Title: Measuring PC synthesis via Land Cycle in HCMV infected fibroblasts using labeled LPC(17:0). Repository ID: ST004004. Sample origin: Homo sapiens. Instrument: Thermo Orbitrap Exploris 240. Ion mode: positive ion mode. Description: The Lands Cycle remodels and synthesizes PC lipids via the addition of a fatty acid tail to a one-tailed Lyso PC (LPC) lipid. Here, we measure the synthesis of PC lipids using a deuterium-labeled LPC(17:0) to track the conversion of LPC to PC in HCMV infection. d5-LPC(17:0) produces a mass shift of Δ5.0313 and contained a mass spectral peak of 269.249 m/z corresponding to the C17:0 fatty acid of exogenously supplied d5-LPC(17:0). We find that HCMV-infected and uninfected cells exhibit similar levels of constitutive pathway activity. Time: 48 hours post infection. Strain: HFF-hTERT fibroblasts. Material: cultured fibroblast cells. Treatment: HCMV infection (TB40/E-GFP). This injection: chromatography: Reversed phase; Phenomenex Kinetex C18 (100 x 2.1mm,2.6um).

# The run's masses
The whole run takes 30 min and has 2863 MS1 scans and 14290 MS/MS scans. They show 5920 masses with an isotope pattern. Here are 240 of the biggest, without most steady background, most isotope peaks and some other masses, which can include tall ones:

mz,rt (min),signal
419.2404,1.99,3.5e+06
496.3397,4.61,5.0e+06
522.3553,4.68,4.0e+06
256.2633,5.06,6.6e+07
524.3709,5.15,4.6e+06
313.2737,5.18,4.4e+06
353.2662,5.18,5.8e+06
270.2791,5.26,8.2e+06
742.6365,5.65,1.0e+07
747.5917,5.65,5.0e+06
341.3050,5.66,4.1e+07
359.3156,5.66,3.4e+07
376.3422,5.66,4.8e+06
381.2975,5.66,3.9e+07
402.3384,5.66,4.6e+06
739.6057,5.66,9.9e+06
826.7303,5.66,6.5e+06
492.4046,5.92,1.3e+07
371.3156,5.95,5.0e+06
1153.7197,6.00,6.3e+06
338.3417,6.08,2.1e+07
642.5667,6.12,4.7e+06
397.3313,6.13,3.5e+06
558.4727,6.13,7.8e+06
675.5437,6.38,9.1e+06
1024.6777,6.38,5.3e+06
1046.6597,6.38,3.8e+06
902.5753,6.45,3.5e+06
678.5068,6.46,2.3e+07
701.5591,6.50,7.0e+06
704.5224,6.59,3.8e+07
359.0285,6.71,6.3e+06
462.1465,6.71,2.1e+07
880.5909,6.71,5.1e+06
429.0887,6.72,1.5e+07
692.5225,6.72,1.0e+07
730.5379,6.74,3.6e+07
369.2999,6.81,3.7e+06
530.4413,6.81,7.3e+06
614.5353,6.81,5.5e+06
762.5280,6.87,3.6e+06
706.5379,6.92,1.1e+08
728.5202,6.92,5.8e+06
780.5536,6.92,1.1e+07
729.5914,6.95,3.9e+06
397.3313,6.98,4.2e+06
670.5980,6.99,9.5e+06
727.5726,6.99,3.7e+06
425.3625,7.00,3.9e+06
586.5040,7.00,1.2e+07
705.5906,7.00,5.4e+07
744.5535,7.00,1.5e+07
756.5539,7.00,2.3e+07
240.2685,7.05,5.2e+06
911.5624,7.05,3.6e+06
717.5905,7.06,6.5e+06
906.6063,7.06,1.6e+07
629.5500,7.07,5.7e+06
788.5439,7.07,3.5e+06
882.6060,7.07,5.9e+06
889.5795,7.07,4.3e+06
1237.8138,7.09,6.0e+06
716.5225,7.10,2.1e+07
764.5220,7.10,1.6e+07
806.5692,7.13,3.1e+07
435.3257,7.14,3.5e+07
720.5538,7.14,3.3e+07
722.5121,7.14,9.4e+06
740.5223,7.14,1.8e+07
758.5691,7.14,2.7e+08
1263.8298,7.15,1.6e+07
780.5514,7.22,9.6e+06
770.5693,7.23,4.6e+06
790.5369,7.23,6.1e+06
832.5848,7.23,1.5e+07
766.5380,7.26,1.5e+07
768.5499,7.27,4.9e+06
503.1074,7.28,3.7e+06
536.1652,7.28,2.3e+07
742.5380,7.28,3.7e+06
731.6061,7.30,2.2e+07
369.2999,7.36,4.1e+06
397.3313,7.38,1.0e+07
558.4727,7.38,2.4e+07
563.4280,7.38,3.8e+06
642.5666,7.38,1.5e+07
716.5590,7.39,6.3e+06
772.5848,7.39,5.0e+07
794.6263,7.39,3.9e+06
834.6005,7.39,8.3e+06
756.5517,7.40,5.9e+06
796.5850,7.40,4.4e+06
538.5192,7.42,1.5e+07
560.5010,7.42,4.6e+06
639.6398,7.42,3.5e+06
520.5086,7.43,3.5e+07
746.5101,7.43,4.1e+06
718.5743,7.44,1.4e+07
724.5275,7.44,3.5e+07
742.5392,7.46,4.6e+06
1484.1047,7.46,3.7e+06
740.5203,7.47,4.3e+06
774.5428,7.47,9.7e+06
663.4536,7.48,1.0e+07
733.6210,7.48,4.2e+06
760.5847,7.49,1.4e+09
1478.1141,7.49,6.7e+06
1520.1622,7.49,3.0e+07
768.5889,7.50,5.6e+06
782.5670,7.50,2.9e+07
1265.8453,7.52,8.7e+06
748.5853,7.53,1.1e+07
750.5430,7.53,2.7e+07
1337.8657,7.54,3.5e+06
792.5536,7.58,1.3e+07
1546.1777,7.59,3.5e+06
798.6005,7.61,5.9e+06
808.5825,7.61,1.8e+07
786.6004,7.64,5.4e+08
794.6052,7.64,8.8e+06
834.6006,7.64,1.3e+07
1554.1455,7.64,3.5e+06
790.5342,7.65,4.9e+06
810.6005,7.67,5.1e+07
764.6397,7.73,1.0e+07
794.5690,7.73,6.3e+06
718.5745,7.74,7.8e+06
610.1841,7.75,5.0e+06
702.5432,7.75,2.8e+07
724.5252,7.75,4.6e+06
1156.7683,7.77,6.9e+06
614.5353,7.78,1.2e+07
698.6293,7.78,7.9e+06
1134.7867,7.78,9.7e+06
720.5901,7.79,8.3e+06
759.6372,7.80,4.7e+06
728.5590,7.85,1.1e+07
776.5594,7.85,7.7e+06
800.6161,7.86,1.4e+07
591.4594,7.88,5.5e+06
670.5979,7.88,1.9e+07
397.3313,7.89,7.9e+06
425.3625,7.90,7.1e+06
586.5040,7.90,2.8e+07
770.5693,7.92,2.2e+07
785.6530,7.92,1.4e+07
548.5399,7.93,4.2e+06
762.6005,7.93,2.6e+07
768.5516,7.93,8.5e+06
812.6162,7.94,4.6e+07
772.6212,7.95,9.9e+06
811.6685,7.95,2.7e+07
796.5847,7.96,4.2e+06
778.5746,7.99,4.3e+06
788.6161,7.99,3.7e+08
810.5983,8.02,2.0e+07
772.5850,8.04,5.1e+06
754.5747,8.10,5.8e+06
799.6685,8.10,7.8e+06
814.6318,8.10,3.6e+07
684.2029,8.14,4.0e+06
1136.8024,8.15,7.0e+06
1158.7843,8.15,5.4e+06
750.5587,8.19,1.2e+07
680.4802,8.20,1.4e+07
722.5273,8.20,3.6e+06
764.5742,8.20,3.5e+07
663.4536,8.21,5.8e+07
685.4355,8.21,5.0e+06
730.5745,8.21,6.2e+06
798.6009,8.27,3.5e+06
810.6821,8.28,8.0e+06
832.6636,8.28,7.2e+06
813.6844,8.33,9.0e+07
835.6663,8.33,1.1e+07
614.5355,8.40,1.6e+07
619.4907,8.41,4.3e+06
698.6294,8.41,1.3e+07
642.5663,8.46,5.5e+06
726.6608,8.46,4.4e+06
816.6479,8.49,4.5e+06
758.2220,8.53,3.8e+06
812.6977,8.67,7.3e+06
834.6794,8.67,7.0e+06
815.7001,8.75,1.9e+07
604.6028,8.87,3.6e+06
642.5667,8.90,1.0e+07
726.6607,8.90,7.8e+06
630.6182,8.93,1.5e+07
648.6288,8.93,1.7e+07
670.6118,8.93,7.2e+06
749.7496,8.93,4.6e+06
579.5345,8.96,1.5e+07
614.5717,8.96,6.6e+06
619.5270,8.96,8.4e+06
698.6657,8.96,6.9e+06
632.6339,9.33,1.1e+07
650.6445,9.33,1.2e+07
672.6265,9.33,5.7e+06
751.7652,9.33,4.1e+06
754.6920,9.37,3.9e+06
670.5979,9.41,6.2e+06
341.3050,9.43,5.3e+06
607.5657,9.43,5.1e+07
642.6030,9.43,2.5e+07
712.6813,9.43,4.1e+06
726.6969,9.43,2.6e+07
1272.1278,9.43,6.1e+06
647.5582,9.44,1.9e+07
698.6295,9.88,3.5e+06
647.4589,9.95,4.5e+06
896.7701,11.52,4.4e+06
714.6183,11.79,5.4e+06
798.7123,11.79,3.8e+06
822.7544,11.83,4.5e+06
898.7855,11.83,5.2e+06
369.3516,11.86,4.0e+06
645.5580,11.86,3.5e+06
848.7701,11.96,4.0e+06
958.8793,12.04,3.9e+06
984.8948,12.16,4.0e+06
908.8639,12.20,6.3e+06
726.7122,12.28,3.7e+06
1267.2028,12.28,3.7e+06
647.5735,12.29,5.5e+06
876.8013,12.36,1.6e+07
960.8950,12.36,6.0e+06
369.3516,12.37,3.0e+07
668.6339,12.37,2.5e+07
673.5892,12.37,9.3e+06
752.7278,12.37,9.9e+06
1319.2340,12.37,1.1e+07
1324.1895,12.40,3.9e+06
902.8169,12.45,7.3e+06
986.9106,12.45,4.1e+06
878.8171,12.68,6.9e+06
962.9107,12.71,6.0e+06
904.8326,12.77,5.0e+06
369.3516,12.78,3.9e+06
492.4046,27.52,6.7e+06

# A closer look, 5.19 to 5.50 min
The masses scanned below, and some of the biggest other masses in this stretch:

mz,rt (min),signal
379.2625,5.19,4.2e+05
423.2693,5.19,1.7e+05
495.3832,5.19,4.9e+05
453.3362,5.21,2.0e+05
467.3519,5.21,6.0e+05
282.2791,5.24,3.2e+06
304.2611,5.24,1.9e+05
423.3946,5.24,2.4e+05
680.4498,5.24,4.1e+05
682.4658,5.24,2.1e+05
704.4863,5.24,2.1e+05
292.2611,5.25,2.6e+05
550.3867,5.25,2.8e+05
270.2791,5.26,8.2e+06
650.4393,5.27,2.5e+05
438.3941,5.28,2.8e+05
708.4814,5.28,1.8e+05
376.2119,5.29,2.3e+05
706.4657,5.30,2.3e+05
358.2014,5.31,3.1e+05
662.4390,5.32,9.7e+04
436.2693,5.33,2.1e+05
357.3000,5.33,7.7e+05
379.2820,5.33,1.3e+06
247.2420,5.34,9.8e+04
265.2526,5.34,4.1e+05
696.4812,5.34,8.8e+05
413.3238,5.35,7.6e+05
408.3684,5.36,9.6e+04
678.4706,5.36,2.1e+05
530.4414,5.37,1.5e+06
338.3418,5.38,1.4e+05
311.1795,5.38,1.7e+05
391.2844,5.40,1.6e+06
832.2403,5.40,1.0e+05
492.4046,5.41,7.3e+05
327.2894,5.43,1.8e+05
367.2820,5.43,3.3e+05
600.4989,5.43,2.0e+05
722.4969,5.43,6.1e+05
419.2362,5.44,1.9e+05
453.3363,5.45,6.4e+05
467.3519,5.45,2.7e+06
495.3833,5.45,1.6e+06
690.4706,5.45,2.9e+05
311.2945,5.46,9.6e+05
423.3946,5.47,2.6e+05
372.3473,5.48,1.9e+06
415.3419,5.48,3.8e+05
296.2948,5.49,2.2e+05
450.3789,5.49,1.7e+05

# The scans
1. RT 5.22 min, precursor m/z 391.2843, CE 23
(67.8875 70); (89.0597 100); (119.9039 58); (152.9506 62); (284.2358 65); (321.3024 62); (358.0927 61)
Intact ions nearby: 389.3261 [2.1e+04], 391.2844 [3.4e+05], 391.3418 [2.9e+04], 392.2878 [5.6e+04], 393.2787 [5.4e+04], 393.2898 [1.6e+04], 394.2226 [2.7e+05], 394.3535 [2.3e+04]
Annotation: Tentative composition C24H39O4+. Some main peaks are unassigned, so the spectrum may be mixed.

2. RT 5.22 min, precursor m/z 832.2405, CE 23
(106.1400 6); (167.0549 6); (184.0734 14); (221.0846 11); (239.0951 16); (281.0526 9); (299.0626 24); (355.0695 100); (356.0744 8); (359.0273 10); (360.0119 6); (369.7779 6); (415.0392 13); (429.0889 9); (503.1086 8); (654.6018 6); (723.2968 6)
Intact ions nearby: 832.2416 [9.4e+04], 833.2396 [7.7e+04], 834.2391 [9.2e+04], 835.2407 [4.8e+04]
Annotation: Likely siloxane background ion. (p = 0.95)

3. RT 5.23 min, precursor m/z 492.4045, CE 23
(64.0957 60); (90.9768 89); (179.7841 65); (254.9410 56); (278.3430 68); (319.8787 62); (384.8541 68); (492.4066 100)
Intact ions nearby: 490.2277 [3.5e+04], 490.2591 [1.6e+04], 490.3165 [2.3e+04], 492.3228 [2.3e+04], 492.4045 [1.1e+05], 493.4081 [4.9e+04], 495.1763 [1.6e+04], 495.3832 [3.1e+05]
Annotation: Tentative composition C30H54NO4+. A better scan would help confirm this. Some main peaks are unassigned, so the spectrum may be mixed.

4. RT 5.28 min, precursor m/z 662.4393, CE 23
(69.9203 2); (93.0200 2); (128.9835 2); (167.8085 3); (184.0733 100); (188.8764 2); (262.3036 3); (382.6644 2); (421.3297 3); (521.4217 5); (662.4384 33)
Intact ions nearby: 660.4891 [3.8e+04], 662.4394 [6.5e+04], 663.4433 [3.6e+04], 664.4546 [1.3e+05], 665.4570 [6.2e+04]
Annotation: Tentative composition C34H65NO9P+. (p = 0.63).
Peak formulas, by exact mass: 184.0733 C5H15NO4P+; 662.4384 C34H65NO9P+ precursor

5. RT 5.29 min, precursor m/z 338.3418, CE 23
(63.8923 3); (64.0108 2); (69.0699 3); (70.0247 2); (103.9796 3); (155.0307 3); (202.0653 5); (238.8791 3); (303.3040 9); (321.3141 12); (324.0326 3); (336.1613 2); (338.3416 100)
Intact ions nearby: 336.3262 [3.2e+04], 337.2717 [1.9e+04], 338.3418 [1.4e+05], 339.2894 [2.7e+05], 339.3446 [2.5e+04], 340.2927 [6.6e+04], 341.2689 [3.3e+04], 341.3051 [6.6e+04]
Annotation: The ion is C22H44NO+.

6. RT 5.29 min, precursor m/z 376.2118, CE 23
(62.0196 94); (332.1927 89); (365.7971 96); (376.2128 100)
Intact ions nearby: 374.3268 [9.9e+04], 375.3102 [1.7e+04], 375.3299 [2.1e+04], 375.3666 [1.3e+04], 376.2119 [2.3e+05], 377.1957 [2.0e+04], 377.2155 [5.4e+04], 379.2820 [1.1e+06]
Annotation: Tentative composition C21H30NO5+. Another ion of the same compound would help confirm this.

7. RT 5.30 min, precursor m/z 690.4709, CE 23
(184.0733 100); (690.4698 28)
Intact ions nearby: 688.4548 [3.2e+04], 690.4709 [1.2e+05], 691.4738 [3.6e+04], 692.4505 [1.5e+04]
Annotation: Tentatively the lipid PS 30:0 (C36H70NO10P, [M+H-H2O]+). (p = 0.58).
Peak formulas, by exact mass: 184.0733 C5H15NO4P+; 690.4698 C36H69NO9P+ precursor

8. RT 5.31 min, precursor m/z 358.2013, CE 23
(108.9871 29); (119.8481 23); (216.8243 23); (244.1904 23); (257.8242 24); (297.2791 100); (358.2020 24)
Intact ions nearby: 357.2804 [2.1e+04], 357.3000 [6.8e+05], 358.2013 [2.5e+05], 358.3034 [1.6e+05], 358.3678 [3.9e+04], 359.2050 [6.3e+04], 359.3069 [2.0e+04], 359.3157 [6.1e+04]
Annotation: The ion is C21H28NO4+. A better scan would help confirm this.

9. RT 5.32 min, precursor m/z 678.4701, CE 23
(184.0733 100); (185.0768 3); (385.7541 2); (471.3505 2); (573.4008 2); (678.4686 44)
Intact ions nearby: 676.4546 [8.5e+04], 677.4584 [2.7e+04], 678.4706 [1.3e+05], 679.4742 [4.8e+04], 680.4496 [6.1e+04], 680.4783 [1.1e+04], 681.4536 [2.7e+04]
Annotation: Tentative composition C35H69NO9P+. (p = 0.89).
Peak formulas, by exact mass: 184.0733 C5H15NO4P+; 678.4686 C35H69NO9P+ precursor

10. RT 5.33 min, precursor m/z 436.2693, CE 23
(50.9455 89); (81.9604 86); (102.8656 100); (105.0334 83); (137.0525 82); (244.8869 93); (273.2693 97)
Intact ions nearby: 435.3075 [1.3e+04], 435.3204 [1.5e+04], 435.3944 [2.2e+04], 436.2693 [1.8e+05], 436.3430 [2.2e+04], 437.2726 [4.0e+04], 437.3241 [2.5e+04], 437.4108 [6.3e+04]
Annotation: Tentative composition C24H38NO6+. A better scan would help confirm this. Some main peaks are unassigned, so the spectrum may be mixed.

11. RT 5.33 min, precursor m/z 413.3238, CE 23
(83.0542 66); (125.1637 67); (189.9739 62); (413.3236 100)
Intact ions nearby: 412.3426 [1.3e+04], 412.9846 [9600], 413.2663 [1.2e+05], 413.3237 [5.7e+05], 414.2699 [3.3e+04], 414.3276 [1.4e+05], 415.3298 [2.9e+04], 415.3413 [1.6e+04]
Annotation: The ion is C22H46NaO5+. Another ion of the same compound would help confirm this. Some main peaks are unassigned, so the spectrum may be mixed.

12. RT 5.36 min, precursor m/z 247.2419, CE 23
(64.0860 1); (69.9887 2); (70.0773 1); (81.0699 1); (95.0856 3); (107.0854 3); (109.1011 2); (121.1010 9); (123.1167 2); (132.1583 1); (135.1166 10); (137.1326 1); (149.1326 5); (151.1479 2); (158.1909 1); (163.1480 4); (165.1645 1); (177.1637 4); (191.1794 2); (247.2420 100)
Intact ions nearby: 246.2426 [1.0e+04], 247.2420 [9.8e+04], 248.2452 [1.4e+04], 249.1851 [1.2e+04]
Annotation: The ion is C18H31+. (p = 1.00).
Peak formulas, by exact mass: 81.0699 C6H9+; 95.0856 C7H11+; 107.0854 C8H11+; 109.1011 C8H13+; 121.1010 C9H13+; 123.1167 C9H15+; 135.1166 C10H15+; 137.1326 C10H17+; 149.1326 C11H17+; 151.1479 C11H19+; 163.1480 C12H19+; 165.1645 C12H21+; 177.1637 C13H21+; 191.1794 C14H23+; 247.2420 C18H31+ precursor

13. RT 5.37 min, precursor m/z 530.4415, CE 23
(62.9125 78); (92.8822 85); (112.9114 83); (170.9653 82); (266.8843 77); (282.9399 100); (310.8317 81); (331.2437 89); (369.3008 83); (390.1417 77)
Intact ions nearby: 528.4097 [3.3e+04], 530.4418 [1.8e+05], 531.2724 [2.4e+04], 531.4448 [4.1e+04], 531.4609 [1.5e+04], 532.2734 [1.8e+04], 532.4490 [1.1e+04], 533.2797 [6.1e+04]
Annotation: Tentative composition C30H60NO6+. A better scan would help confirm this. Some main peaks are unassigned, so the spectrum may be mixed.

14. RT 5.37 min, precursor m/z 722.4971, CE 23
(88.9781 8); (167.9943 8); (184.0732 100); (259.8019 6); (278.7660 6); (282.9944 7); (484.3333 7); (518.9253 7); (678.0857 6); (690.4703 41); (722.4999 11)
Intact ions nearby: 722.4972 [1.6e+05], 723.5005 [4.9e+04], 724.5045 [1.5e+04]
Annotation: The ion is C37H73NO10P+. (p = 0.98).
Peak formulas, by exact mass: 184.0732 C5H15NO4P+; 690.4703 C36H69NO9P+; 722.4999 C37H73NO10P+ precursor

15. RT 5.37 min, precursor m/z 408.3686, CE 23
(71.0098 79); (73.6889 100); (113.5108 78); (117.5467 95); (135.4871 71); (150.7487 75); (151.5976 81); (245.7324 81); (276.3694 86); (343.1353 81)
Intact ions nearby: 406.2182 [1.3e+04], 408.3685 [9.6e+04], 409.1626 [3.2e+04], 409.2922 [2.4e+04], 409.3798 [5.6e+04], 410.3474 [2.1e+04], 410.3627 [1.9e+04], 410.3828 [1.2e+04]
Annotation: Tentative composition C22H50NO5+. Another ion of the same compound would help confirm this. Some main peaks are unassigned, so the spectrum may be mixed.

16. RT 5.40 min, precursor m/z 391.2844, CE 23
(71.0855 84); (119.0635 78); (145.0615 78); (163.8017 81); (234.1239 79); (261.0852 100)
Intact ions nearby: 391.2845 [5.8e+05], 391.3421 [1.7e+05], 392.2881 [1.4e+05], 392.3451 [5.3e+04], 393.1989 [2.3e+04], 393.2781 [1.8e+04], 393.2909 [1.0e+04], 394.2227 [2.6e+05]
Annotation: Tentative composition C24H39O4+. A better scan would help confirm this. Some main peaks are unassigned, so the spectrum may be mixed.

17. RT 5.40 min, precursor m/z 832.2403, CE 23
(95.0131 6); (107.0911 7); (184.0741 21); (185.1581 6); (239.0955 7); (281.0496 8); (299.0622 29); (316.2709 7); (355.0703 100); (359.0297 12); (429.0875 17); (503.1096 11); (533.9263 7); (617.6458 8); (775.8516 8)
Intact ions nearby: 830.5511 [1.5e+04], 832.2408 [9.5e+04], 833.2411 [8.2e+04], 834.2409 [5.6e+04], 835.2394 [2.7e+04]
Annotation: Likely siloxane background ion. (p = 0.95)

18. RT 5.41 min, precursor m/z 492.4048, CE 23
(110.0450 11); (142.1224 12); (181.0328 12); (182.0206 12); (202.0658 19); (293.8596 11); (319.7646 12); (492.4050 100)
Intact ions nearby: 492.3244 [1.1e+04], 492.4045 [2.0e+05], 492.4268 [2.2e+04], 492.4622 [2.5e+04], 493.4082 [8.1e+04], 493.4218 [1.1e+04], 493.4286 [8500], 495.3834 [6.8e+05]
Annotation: Tentative composition C30H54NO4+. A better scan would help confirm this.

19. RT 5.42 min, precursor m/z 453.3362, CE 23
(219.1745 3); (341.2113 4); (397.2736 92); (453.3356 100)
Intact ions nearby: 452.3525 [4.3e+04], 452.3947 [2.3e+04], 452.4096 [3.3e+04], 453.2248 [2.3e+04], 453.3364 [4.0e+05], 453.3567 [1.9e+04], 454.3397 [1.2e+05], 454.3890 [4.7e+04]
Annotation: [M+H]+ of C30H44O3; best candidate, uncertain: 1,2-bis(3,5-ditert-butyl-4-hydroxyphenyl)ethanone, CC(C)(C)c1cc(CC(=O)c2cc(C(C)(C)C)c(O)c(C(C)(C)C)c2)cc(C(C)(C)C)c1O. (p = 0.55).
Peak formulas, by exact mass: 397.2736 C26H37O3+; 453.3356 C30H45O3+ precursor
Structure candidates for C30H44O3 [M+H]+, most likely first: 1,2-bis(3,5-ditert-butyl-4-hydroxyphenyl)ethanone, CC(C)(C)c1cc(CC(=O)c2cc(C(C)(C)C)c(O)c(C(C)(C)C)c2)cc(C(C)(C)C)c1O 55%; something else 45%

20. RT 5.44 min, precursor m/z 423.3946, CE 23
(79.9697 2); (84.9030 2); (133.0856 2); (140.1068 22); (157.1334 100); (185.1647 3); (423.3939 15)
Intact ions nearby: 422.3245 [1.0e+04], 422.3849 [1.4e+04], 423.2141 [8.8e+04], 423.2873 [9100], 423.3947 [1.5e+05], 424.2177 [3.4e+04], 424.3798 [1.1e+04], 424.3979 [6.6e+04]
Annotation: C26H51N2O2+; most likely C26H50N2O2 as [M+H]+. No structure assigned. (p = 0.71).
Peak formulas, by exact mass: 140.1068 C8H14NO+; 157.1334 C8H17N2O+; 423.3939 C26H51N2O2+ precursor

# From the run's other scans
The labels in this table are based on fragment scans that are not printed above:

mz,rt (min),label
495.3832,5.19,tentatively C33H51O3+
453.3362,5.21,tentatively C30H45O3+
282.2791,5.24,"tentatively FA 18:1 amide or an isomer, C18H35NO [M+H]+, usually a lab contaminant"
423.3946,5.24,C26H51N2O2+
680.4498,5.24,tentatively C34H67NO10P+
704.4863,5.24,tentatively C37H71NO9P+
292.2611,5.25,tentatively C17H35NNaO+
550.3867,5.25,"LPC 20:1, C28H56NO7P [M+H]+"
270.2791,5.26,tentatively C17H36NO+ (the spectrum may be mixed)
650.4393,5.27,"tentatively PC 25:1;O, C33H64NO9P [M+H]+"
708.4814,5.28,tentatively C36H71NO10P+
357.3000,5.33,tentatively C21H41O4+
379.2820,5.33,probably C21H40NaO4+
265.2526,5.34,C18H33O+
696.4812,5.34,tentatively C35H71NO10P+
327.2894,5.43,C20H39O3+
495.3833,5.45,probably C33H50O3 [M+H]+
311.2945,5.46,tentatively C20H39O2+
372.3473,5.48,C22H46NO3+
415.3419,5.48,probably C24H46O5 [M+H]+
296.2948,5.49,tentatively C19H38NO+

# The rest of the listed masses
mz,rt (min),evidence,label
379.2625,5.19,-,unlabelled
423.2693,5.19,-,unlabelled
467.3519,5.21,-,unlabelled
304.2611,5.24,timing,"probably [M+Na]+ of the molecule that gives 282.2791 (tentatively FA 18:1 amide or an isomer), usually a lab contaminant"
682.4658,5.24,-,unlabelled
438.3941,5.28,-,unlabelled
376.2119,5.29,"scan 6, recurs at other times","tentatively C21H30NO5+ (perhaps background, or a peak's tail)"
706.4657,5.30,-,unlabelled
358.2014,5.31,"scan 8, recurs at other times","probably C21H28NO4+ (perhaps background, or a peak's tail)"
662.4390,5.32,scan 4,tentatively C34H65NO9P+
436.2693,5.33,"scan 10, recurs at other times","tentatively C24H38NO6+ (the spectrum may be mixed) (perhaps background, or a peak's tail)"
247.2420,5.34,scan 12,C18H31+
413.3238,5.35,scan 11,probably C22H46NaO5+ (the spectrum may be mixed)
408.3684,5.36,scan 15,tentatively C22H50NO5+ (the spectrum may be mixed)
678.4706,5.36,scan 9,tentatively C35H69NO9P+
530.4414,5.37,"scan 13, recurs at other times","tentatively C30H60NO6+ (the spectrum may be mixed) (perhaps background, or a peak's tail)"
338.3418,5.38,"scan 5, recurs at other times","probably C22H44NO+ (perhaps background, or a peak's tail)"
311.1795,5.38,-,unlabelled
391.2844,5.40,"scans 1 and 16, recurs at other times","tentatively C24H39O4+ (the spectrum may be mixed) (perhaps background, or a peak's tail)"
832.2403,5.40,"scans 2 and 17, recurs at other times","probably a siloxane background ion (perhaps background, or a peak's tail)"
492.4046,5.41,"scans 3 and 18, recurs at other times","tentatively C30H54NO4+ (the spectrum may be mixed) (perhaps background, or a peak's tail)"
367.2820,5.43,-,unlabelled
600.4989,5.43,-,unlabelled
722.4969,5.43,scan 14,C37H73NO10P+
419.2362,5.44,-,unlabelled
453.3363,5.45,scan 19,"tentatively 1,2-bis(3,5-ditert-butyl-4-hydroxyphenyl)ethanone, C30H44O3 [M+H]+"
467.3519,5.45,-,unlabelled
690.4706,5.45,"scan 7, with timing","tentatively PS 30:0, C36H70NO10P [M+H-H2O]+, though it may just be an in-source fragment of the molecule that gives 722.4969 (C37H73NO10P+)"
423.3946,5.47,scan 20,probably C26H50N2O2 [M+H]+
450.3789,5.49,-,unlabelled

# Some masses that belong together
- At 5.24 min, 2 masses probably come from one molecule, tentatively FA 18:1 amide or an isomer (C18H35NO), usually a lab contaminant: 282.2791 [M+H]+ and 304.2611 [M+Na]+.